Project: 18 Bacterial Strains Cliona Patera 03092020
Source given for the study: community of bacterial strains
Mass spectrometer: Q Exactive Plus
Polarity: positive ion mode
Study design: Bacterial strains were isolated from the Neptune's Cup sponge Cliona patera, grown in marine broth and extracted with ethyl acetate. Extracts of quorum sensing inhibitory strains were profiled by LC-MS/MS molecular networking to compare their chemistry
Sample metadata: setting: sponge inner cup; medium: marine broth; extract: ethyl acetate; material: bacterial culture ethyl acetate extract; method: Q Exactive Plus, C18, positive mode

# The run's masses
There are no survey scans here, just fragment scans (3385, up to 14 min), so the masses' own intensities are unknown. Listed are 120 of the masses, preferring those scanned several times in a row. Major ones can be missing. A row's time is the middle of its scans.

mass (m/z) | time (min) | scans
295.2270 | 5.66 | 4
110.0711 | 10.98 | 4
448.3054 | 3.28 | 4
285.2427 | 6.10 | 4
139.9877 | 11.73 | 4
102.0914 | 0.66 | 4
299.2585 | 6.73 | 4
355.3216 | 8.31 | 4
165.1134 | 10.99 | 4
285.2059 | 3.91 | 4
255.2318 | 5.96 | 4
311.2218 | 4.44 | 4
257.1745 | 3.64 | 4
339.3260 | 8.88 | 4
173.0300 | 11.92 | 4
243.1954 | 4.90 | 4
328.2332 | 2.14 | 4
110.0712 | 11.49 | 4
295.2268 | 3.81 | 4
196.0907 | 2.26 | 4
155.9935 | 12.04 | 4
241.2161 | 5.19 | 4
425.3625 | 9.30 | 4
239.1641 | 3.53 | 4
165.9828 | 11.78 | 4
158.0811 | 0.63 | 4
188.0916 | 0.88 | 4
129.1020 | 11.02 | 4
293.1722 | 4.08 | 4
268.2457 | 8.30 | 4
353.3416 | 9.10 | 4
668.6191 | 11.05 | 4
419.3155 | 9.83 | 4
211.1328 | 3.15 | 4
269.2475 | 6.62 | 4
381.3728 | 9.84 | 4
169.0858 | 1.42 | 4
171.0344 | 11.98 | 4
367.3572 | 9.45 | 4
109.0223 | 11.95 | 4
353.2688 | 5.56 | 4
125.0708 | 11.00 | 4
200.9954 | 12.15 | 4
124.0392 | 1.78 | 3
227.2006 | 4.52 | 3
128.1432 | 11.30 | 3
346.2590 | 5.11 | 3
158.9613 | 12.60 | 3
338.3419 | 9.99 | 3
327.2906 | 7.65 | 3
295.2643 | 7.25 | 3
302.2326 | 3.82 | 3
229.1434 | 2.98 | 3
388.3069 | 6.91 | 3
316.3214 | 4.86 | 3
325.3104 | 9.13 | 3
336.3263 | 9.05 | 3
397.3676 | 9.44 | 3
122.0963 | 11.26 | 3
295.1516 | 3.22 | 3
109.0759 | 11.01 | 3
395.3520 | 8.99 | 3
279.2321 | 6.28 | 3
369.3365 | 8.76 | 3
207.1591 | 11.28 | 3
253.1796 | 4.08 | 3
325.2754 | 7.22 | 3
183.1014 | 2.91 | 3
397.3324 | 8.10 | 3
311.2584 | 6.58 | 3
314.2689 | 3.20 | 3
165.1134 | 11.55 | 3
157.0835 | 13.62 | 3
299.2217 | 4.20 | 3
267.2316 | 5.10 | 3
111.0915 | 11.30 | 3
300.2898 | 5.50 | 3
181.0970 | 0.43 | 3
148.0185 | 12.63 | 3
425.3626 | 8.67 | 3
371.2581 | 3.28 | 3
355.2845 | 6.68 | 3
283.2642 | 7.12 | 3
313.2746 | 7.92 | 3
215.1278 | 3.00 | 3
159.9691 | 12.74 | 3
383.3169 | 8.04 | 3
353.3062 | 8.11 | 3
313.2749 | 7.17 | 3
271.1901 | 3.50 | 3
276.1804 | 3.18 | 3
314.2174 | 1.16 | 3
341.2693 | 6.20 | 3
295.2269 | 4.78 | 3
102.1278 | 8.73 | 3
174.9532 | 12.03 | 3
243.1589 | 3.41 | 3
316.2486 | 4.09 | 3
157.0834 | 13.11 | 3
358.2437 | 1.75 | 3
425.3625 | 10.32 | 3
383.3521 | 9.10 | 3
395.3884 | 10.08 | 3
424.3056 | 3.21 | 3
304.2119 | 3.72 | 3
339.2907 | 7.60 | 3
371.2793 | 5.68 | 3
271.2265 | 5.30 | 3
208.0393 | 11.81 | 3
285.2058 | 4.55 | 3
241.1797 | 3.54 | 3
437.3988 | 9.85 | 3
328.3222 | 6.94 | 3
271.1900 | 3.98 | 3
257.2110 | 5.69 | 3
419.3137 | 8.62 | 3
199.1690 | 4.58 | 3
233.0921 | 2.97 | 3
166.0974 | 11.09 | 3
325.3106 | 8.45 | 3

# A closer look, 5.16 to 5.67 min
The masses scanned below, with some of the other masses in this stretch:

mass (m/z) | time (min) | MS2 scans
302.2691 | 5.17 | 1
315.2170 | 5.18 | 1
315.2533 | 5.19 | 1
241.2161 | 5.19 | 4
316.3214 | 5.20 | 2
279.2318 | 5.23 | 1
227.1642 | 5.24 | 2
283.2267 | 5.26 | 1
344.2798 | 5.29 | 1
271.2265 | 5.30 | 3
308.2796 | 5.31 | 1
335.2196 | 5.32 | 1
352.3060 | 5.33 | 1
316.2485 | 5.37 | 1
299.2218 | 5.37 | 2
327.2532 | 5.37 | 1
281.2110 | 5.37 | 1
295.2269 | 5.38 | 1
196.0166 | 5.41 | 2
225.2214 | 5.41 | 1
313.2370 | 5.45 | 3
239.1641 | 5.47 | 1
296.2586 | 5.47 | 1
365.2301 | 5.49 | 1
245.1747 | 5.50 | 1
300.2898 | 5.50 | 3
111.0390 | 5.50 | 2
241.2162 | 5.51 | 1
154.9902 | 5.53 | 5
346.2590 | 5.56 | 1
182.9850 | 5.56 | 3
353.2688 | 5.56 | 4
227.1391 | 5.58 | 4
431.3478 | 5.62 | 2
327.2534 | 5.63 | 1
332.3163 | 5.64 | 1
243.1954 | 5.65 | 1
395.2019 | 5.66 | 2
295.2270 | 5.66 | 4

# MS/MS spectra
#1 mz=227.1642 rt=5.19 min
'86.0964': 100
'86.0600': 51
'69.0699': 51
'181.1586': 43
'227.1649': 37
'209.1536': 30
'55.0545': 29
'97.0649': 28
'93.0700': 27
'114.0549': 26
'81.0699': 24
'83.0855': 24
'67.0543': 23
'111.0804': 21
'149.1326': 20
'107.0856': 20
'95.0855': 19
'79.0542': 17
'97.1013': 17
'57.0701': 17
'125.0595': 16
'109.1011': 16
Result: Losses from the precursor: H2O to 209.1536, CH2O2 to 181.1586. Low-mass fragments fit 149.1326 C11H17+, 109.1011 C8H13+, 107.0856 C8H11+, 97.1013 C7H13+, 97.0649 C6H9O+, 95.0855 C7H11+, 93.0700 C7H9+, 83.0855 C6H11+, 81.0699 C6H9+, 79.0542 C6H7+, 69.0699 C5H9+, 67.0543 C5H7+, 57.0701 C4H9+, 55.0545 C4H7+. No formula scored well. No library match.

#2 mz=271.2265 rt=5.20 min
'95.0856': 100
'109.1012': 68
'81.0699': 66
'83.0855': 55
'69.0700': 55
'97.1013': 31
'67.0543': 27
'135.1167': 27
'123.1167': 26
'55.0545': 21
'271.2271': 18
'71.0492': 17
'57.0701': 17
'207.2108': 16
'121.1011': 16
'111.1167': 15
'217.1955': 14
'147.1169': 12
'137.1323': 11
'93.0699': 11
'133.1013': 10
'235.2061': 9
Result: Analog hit: FA 18:2;O | [M+H]+ | delta -26.0157 | -C2H2. (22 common, 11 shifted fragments) Likely C16H30O3, observed as [M+H]+. Probably C2H2 fewer; the site is not known. The formula is firmer than the structure.
Assigned peaks: 55.0545 C4H7+ | 57.0701 C4H9+ | 67.0543 C5H7+ | 69.0700 C5H9+ | 71.0492 C4H7O+ | 81.0699 C6H9+ | 83.0855 C6H11+ | 93.0699 C7H9+ | 95.0856 C7H11+ | 97.1013 C7H13+ | 109.1012 C8H13+ | 111.1167 C8H15+ | 123.1167 C9H15+ | 133.1013 C10H13+ | 135.1167 C10H15+ | 137.1323 C10H17+ | 147.1169 C11H15+ | 217.1955 C16H25+ | 235.2061 C16H27O+ | 271.2271 precursor

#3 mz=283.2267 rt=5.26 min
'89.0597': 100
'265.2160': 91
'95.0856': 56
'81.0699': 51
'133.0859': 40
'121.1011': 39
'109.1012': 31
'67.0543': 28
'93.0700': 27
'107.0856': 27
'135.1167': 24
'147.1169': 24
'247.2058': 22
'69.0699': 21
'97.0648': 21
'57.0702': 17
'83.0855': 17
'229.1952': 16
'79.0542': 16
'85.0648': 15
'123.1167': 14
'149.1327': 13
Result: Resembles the [M+H-H2O]+ spectrum of 8-hydroxy-8-(3-octyloxiran-2-yl)octanoic acid (CCCCCCCCC1OC1C(O)CCCCCCC(=O)O, m/z 297.2424); the precursor differs by -CH2. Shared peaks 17, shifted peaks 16. Ion formula C17H31O3+. The link is tentative.
Assigned peaks: 57.0702 C4H9+ | 67.0543 C5H7+ | 69.0699 C5H9+ | 79.0542 C6H7+ | 81.0699 C6H9+ | 83.0855 C6H11+ | 85.0648 C5H9O+ | 93.0700 C7H9+ | 95.0856 C7H11+ | 97.0648 C6H9O+ | 107.0856 C8H11+ | 109.1012 C8H13+ | 123.1167 C9H15+ | 135.1167 C10H15+ | 147.1169 C11H15+ | 149.1327 C11H17+ | 229.1952 C17H25+ | 247.2058 C17H27O+ | 265.2160 C17H29O2+

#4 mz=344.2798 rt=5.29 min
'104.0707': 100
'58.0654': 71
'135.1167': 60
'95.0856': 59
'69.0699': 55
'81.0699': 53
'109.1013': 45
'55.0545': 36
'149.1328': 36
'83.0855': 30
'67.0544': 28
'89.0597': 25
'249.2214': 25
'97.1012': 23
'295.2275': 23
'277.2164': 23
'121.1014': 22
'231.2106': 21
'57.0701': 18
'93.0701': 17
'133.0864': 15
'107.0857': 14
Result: Ion formula C19H38NO4+; adduct and structure open. Estimated probability 1.00.
Assigned peaks: 55.0545 C4H7+ | 57.0701 C4H9+ | 67.0544 C5H7+ | 69.0699 C5H9+ | 81.0699 C6H9+ | 83.0855 C6H11+ | 93.0701 C7H9+ | 95.0856 C7H11+ | 97.1012 C7H13+ | 107.0857 C8H11+ | 109.1013 C8H13+ | 135.1167 C10H15+ | 149.1328 C11H17+ | 231.2106 C17H27+ | 249.2214 C17H29O+ | 277.2164 C18H29O2+ | 295.2275 C18H31O3+

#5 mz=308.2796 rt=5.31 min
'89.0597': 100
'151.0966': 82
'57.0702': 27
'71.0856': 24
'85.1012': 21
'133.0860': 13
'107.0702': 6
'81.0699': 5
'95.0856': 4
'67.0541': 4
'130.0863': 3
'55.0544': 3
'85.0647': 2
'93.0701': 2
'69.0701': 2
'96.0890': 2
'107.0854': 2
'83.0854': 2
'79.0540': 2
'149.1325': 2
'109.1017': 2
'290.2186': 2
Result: Likely formula C16H34O4 ([M+NH4]+, ion C16H38NO4+). Estimated probability 0.95. Likely class: Organooxygen compounds.
Assigned peaks: 57.0702 C4H9+ | 71.0856 C5H11+ | 81.0699 C6H9+ | 85.1012 C6H13+ | 107.0702 C4H11O3+ | 151.0966 C6H15O4+
Possible structures for C16H34O4 [M+NH4]+ (probability): 2-[2-(2-decoxyethoxy)ethoxy]ethanol, CCCCCCCCCCOCCOCCOCCO (0.49) | 2-[2-[2-(8-methylnonoxy)ethoxy]ethoxy]ethanol, CC(C)CCCCCCCOCCOCCOCCO (0.14) | 2-[2-[2-(3-methylnonoxy)ethoxy]ethoxy]ethanol, CCCCCCC(C)CCOCCOCCOCCO (0.06) | 2-[2-[2-(7-methylnonoxy)ethoxy]ethoxy]ethanol, CCC(C)CCCCCCOCCOCCOCCO (0.04) | other (0.27)

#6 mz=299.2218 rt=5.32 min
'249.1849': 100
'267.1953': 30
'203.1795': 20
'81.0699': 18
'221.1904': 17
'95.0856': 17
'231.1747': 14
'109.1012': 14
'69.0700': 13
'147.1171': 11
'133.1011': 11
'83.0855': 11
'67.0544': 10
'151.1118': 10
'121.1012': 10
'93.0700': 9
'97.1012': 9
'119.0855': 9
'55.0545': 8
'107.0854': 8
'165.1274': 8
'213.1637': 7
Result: A weak lead: FA 16:2;O2 methyl ester, C17H30O4, [M+H]+. Estimated probability 0.55.
Assigned peaks: 55.0545 C4H7+ | 67.0544 C5H7+ | 69.0700 C5H9+ | 81.0699 C6H9+ | 83.0855 C6H11+ | 93.0700 C7H9+ | 95.0856 C7H11+ | 97.1012 C7H13+ | 107.0854 C8H11+ | 109.1012 C8H13+ | 119.0855 C9H11+ | 133.1011 C10H13+ | 147.1171 C11H15+ | 151.1118 C10H15O+ | 165.1274 C11H17O+ | 203.1795 C15H23+ | 213.1637 C16H21+ | 221.1904 C15H25O+ | 231.1747 C16H23O+ | 249.1849 C16H25O2+ | 267.1953 C16H27O3+

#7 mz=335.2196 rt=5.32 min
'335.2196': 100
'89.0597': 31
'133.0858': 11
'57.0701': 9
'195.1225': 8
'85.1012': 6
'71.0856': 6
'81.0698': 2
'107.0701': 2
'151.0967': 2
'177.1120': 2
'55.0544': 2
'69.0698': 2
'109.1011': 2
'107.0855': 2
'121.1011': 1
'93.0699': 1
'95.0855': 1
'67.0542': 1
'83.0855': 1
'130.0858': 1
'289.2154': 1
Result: Ion formula probably C18H32NaO4+. This ion alone may not settle the call. Estimated probability 0.81.
Assigned peaks: 55.0544 C4H7+ | 57.0701 C4H9+ | 67.0542 C5H7+ | 69.0698 C5H9+ | 71.0856 C5H11+ | 81.0698 C6H9+ | 85.1012 C6H13+ | 93.0699 C7H9+ | 95.0855 C7H11+ | 107.0701 C4H11O3+ | 107.0855 C8H11+ | 109.1011 C8H13+ | 151.0967 C6H15O4+ | 335.2196 precursor

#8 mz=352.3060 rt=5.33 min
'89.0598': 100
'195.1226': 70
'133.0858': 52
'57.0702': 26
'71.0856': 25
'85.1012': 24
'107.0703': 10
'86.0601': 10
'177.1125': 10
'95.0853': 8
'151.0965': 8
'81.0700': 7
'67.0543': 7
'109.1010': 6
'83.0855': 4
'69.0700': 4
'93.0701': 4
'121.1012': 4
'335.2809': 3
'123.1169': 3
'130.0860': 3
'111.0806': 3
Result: Likely formula C18H38O5 ([M+NH4]+, ion C18H42NO5+). Estimated probability 0.98. Likely class: Organooxygen compounds.
Assigned peaks: 57.0702 C4H9+ | 67.0543 C5H7+ | 71.0856 C5H11+ | 81.0700 C6H9+ | 83.0855 C6H11+ | 85.1012 C6H13+ | 95.0853 C7H11+ | 107.0703 C4H11O3+ | 109.1010 C8H13+ | 151.0965 C6H15O4+ | 195.1226 C8H19O5+
Possible structures for C18H38O5 [M+NH4]+ (probability): 2-[2-[2-(2-decoxyethoxy)ethoxy]ethoxy]ethanol, CCCCCCCCCCOCCOCCOCCOCCO (0.44) | 2-[2-[2-[2-(8-methylnonoxy)ethoxy]ethoxy]ethoxy]ethanol, CC(C)CCCCCCCOCCOCCOCCOCCO (0.04) | other (0.52)

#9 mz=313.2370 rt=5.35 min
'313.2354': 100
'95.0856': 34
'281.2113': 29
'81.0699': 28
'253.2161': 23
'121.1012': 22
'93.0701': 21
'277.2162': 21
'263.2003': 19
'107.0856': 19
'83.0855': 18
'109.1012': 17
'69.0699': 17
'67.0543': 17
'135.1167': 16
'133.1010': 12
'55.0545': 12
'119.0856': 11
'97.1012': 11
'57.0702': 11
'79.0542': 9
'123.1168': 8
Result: Ion formula C18H33O4+; adduct and structure open. Estimated probability 1.00.
Assigned peaks: 55.0545 C4H7+ | 57.0702 C4H9+ | 67.0543 C5H7+ | 69.0699 C5H9+ | 79.0542 C6H7+ | 81.0699 C6H9+ | 83.0855 C6H11+ | 93.0701 C7H9+ | 95.0856 C7H11+ | 97.1012 C7H13+ | 107.0856 C8H11+ | 109.1012 C8H13+ | 119.0856 C9H11+ | 123.1168 C9H15+ | 133.1010 C10H13+ | 135.1167 C10H15+ | 253.2161 C16H29O2+ | 263.2003 C17H27O2+ | 277.2162 C18H29O2+ | 281.2113 C17H29O3+ | 313.2354 precursor

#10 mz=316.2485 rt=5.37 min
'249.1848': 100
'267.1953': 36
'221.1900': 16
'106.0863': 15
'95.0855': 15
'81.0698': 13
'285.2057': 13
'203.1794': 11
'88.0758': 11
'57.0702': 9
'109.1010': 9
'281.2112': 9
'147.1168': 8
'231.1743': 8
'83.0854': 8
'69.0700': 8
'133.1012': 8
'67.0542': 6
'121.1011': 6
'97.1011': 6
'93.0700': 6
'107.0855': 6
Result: Comes out with scan 6, and together they fit one molecule, C17H30O4, as [M+H]+ there and [M+NH4]+ here. That would make the ion C17H34NO4+.
Assigned peaks: 57.0702 C4H9+ | 67.0542 C5H7+ | 69.0700 C5H9+ | 81.0698 C6H9+ | 83.0854 C6H11+ | 93.0700 C7H9+ | 95.0855 C7H11+ | 97.1011 C7H13+ | 107.0855 C8H11+ | 109.1010 C8H13+ | 133.1012 C10H13+ | 147.1168 C11H15+ | 203.1794 C15H23+ | 221.1900 C15H25O+ | 231.1743 C16H23O+ | 249.1848 C16H25O2+ | 267.1953 C16H27O3+ | 281.2112 C17H29O3+ | 285.2057 C16H29O4+

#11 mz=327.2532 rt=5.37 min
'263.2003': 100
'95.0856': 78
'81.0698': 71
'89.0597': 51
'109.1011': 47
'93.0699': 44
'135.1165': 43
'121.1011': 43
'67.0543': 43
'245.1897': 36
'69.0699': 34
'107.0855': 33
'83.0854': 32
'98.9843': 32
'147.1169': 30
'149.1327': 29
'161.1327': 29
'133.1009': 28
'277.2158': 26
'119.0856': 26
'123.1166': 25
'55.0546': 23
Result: Ion formula C19H35O4+; adduct and structure open. Estimated probability 0.99.
Assigned peaks: 55.0546 C4H7+ | 67.0543 C5H7+ | 69.0699 C5H9+ | 81.0698 C6H9+ | 83.0854 C6H11+ | 93.0699 C7H9+ | 95.0856 C7H11+ | 107.0855 C8H11+ | 109.1011 C8H13+ | 119.0856 C9H11+ | 123.1166 C9H15+ | 133.1009 C10H13+ | 135.1165 C10H15+ | 147.1169 C11H15+ | 149.1327 C11H17+ | 161.1327 C12H17+ | 245.1897 C17H25O+ | 263.2003 C17H27O2+ | 277.2158 C18H29O2+
Possible structures for C19H34O4 [M+H]+ (probability): dimethyl heptadec-2-enedioate, COC(=O)C=CCCCCCCCCCCCCCC(=O)OC (0.34) | Avocadyne Acetate, C#CCCCCCCCCCCCC(O)CC(O)COC(C)=O (0.10) | other (0.56)

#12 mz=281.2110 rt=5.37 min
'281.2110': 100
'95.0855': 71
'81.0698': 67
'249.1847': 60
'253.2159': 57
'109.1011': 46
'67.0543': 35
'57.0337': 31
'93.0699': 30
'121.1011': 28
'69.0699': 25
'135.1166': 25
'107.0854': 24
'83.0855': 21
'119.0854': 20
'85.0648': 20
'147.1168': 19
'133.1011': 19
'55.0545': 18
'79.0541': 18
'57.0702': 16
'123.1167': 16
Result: Appears at about the same time as scan 6, and the two masses fit one molecule, C17H30O4, as [M+H]+ there and [M+H-H2O]+ here. That would make the ion C17H29O3+.
Assigned peaks: 55.0545 C4H7+ | 57.0337 C3H5O+ | 57.0702 C4H9+ | 67.0543 C5H7+ | 69.0699 C5H9+ | 79.0541 C6H7+ | 81.0698 C6H9+ | 83.0855 C6H11+ | 85.0648 C5H9O+ | 93.0699 C7H9+ | 95.0855 C7H11+ | 107.0854 C8H11+ | 109.1011 C8H13+ | 119.0854 C9H11+ | 123.1167 C9H15+ | 133.1011 C10H13+ | 135.1166 C10H15+ | 147.1168 C11H15+ | 249.1847 C16H25O2+ | 253.2159 C16H29O2+ | 281.2110 precursor

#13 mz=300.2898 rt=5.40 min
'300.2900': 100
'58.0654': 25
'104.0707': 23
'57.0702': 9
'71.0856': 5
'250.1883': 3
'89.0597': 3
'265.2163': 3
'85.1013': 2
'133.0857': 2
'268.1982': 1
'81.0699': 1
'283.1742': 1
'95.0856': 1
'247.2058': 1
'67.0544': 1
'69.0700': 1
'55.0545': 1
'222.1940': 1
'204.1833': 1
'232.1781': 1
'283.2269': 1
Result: Ion formula C18H38NO2+; adduct and structure open. Estimated probability 1.00.
Assigned peaks: 57.0702 C4H9+ | 58.0654 C3H8N+ | 71.0856 C5H11+ | 85.1013 C6H13+ | 104.0707 C4H10NO2+ | 300.2900 precursor
Possible structures (probability): laurcetium, CCCCCCCCCCCC[N+](C)(C)CC(=O)OCC as [M]+ (0.06) | carboxymethyl-dimethyl-tetradecylazanium, CCCCCCCCCCCCCC[N+](C)(C)CC(=O)O as [M+H]+ (0.04) | other (0.90)

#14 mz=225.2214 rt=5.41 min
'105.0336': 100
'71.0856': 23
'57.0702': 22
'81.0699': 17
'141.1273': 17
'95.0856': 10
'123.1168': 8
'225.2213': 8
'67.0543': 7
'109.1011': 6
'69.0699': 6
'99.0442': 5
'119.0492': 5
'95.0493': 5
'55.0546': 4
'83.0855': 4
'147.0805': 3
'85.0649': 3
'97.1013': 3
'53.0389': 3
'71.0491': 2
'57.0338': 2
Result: Ion formula C15H29O+; adduct and structure open.

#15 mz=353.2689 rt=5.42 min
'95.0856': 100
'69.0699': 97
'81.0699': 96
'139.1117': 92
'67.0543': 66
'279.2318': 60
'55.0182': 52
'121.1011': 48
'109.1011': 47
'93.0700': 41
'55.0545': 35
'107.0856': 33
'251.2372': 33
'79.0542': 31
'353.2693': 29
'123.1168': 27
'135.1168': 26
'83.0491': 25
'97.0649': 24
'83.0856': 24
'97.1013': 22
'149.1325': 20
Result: A weak lead: MG 18:2;O, C21H38O5, [M+H-H2O]+. Estimated probability 0.51.
Assigned peaks: 55.0182 C3H3O+ | 55.0545 C4H7+ | 67.0543 C5H7+ | 69.0699 C5H9+ | 79.0542 C6H7+ | 81.0699 C6H9+ | 83.0491 C5H7O+ | 83.0856 C6H11+ | 93.0700 C7H9+ | 95.0856 C7H11+ | 97.0649 C6H9O+ | 97.1013 C7H13+ | 107.0856 C8H11+ | 109.1011 C8H13+ | 123.1168 C9H15+ | 135.1168 C10H15+ | 139.1117 C9H15O+ | 149.1325 C11H17+ | 251.2372 C17H31O+ | 279.2318 C18H31O2+ | 353.2693 precursor

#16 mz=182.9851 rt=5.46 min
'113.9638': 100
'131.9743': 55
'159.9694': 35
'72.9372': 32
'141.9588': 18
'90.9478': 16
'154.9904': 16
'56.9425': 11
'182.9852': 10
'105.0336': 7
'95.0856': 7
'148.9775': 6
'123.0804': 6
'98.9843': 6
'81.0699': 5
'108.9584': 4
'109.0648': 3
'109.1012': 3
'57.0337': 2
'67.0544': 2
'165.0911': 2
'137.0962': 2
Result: Likely inorganic or metal-containing ion. A better scan would help confirm this. Estimated probability 0.78.

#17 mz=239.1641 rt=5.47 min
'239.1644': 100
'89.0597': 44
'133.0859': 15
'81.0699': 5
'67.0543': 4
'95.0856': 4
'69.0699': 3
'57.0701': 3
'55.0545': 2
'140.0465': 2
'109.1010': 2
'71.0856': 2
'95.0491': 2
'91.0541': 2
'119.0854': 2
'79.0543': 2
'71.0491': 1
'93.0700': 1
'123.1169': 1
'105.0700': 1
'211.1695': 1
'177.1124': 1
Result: Ion formula C14H23O3+; adduct and structure open. Estimated probability 0.98.
Assigned peaks: 55.0545 C4H7+ | 57.0701 C4H9+ | 67.0543 C5H7+ | 69.0699 C5H9+ | 71.0856 C5H11+ | 81.0699 C6H9+ | 95.0856 C7H11+ | 109.1010 C8H13+ | 239.1644 precursor

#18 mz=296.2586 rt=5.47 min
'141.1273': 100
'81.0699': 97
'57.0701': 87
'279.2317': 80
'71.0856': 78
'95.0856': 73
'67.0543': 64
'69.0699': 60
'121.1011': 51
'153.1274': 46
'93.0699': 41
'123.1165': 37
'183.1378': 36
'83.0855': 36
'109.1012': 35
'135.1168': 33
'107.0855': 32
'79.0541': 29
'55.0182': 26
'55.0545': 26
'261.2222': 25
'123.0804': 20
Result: Ion formula C18H34NO2+; adduct and structure open. Estimated probability 1.00.
Assigned peaks: 55.0182 C3H3O+ | 55.0545 C4H7+ | 57.0701 C4H9+ | 67.0543 C5H7+ | 69.0699 C5H9+ | 71.0856 C5H11+ | 79.0541 C6H7+ | 81.0699 C6H9+ | 83.0855 C6H11+ | 93.0699 C7H9+ | 95.0856 C7H11+ | 107.0855 C8H11+ | 109.1012 C8H13+ | 123.0804 C8H11O+ | 123.1165 C9H15+ | 135.1168 C10H15+ | 141.1273 C9H17O+ | 153.1274 C10H17O+ | 183.1378 C11H19O2+ | 261.2222 C18H29O+ | 279.2317 C18H31O2+

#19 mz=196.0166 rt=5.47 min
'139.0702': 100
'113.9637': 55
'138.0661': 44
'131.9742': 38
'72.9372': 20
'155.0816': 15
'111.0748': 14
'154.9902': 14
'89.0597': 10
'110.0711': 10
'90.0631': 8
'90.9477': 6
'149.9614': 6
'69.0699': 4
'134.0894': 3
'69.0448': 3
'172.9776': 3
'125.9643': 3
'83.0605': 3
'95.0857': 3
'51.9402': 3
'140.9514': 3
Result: Likely inorganic or metal-containing ion. Estimated probability 0.80.

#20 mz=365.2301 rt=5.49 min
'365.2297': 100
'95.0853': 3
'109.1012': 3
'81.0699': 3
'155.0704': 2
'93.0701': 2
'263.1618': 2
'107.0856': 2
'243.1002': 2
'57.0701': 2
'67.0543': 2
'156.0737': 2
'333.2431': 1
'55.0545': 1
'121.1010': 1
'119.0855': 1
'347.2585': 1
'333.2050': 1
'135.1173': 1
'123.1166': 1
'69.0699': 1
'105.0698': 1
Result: Ion formula C19H34NaO5+; adduct and structure open. This ion alone may not settle the call. Estimated probability 0.92.
Assigned peaks: 55.0545 C4H7+ | 57.0701 C4H9+ | 67.0543 C5H7+ | 69.0699 C5H9+ | 81.0699 C6H9+ | 93.0701 C7H9+ | 95.0853 C7H11+ | 105.0698 C8H9+ | 107.0856 C8H11+ | 109.1012 C8H13+ | 119.0855 C9H11+ | 123.1166 C9H15+ | 135.1173 C10H15+ | 155.0704 C8H11O3+ | 263.1618 C14H24NaO3+ | 333.2050 C18H30NaO4+ | 365.2297 precursor

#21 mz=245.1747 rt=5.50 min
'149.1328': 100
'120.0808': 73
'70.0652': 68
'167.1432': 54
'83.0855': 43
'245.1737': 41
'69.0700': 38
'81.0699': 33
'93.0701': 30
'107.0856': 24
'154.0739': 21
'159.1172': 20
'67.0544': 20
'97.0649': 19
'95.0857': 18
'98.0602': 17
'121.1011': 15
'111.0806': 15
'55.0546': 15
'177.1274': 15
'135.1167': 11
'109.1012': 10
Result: Low-mass fragments fit 167.1432 C11H19O+, 120.0808 C8H10N+, 111.0806 C7H11O+, 109.1012 C8H13+, 97.0649 C6H9O+, 95.0857 C7H11+, 83.0855 C6H11+, 81.0699 C6H9+, 70.0652 C4H8N+, 69.0700 C5H9+, 67.0544 C5H7+, 55.0546 C4H7+. Commonly read as 120.0808 (phenylalanine immonium), 70.0652 (proline immonium), though other structures fit. No formula scored well. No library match.

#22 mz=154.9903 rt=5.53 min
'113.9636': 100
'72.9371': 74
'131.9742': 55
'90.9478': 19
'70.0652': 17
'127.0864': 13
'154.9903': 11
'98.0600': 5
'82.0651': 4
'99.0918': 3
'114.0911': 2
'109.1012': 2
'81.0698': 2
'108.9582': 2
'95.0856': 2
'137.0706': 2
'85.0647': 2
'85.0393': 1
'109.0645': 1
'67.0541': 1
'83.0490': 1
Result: Likely inorganic or metal-containing ion. Estimated probability 0.80.

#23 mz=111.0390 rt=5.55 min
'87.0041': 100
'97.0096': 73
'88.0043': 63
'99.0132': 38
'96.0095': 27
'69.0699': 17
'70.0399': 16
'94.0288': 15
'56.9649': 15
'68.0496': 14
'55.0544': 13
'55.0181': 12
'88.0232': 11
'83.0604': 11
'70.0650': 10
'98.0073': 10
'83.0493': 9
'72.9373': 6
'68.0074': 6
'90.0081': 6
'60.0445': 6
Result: Low-mass fragments fit 60.0445 C2H6NO+. No formula scored well. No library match.

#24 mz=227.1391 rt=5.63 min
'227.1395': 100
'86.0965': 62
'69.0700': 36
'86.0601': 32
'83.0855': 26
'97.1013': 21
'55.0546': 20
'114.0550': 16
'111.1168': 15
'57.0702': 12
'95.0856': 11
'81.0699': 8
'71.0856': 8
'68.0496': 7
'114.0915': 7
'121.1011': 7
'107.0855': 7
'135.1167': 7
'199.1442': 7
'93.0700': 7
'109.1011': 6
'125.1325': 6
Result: [M+H]+ of C11H18N2O3; a weak lead is cyclo(L-Leu-L-4-Hyp), CC(C)CC1NC(=O)C2CC(O)CN2C1=O or something close to it. Estimated probability 0.51.
Assigned peaks: 55.0546 C4H7+ | 57.0702 C4H9+ | 68.0496 C4H6N+ | 69.0700 C5H9+ | 71.0856 C5H11+ | 81.0699 C6H9+ | 83.0855 C6H11+ | 86.0601 C4H8NO+ | 86.0965 C5H12N+ | 93.0700 C7H9+ | 95.0856 C7H11+ | 97.1013 C7H13+ | 107.0855 C8H11+ | 109.1011 C8H13+ | 111.1168 C8H15+ | 114.0550 C5H8NO2+ | 114.0915 C6H12NO+ | 125.1325 C9H17+ | 135.1167 C10H15+ | 199.1442 C10H19N2O2+ | 227.1395 precursor
Possible structures for C11H18N2O3 [M+H]+ (probability): cyclo(L-Leu-L-4-Hyp), CC(C)CC1NC(=O)C2CC(O)CN2C1=O (0.10) | CC(C)CC1NC(=O)C2C(O)CCN2C1=O (0.06) | CCC(C)C1NC(=O)C2CC(O)CN2C1=O (0.05) | CCC(C)C1NC(=O)C2C(O)CCN2C1=O (0.05) | other (0.74)

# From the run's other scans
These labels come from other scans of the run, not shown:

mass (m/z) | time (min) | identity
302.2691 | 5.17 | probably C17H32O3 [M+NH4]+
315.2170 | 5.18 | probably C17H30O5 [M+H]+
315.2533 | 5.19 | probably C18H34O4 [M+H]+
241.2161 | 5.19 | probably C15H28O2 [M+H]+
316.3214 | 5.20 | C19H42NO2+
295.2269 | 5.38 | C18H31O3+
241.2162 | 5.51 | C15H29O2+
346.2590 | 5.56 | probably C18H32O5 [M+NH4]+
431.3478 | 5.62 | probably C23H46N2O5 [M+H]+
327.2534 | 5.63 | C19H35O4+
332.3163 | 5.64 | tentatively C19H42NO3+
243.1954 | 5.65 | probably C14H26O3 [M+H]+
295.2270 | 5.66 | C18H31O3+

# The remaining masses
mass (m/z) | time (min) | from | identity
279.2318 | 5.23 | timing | probably [M+H-2H2O]+ of the molecule that gives 315.2533 (C18H34O4)
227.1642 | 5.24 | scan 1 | unlabelled
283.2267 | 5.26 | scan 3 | C17H31O3+
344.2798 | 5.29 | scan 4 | C19H38NO4+
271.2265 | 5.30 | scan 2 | probably C16H30O3 [M+H]+
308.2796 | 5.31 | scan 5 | probably C16H34O4 [M+NH4]+
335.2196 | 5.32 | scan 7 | tentatively C18H32NaO4+
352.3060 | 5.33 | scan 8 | probably C18H38O5 [M+NH4]+
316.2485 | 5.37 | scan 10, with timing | probably [M+NH4]+ of the molecule that gives 299.2218 (tentatively FA 16:2;O2 methyl ester)
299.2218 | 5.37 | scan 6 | tentatively FA 16:2;O2 methyl ester, C17H30O4 [M+H]+
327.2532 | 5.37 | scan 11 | C19H35O4+
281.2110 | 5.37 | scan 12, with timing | probably [M+H-H2O]+ of the molecule that gives 299.2218 (tentatively FA 16:2;O2 methyl ester)
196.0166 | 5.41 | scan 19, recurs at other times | probably an inorganic or metal-containing ion (perhaps background, or a peak's tail)
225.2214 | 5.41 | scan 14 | probably C15H29O+
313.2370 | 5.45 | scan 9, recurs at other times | C18H33O4+ (perhaps background, or a peak's tail)
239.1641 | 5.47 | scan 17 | C14H23O3+
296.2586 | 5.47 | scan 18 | C18H34NO2+
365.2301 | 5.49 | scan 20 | probably C19H34NaO5+
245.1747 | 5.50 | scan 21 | unlabelled
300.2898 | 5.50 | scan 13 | C18H38NO2+
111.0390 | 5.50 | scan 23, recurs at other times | unlabelled (perhaps background, or a peak's tail)
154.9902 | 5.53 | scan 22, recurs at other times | probably an inorganic or metal-containing ion (perhaps background, or a peak's tail)
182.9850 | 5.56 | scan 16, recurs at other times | probably an inorganic or metal-containing ion (perhaps background, or a peak's tail)
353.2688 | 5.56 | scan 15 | tentatively MG 18:2;O, C21H38O5 [M+H-H2O]+
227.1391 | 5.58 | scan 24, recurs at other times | tentatively cyclo(L-Leu-L-4-Hyp) or an isomer, C11H18N2O3 [M+H]+ (perhaps background, or a peak's tail)
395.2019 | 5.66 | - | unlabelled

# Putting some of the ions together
- At 5.19 min, 2 masses probably come from one molecule, C18H34O4: 315.2533 [M+H]+ and 279.2318 [M+H-2H2O]+.
- At 5.37 min, 3 masses probably come from one molecule, tentatively FA 16:2;O2 methyl ester (C17H30O4): 299.2218 [M+H]+, 316.2485 [M+NH4]+ and 281.2110 [M+H-H2O]+.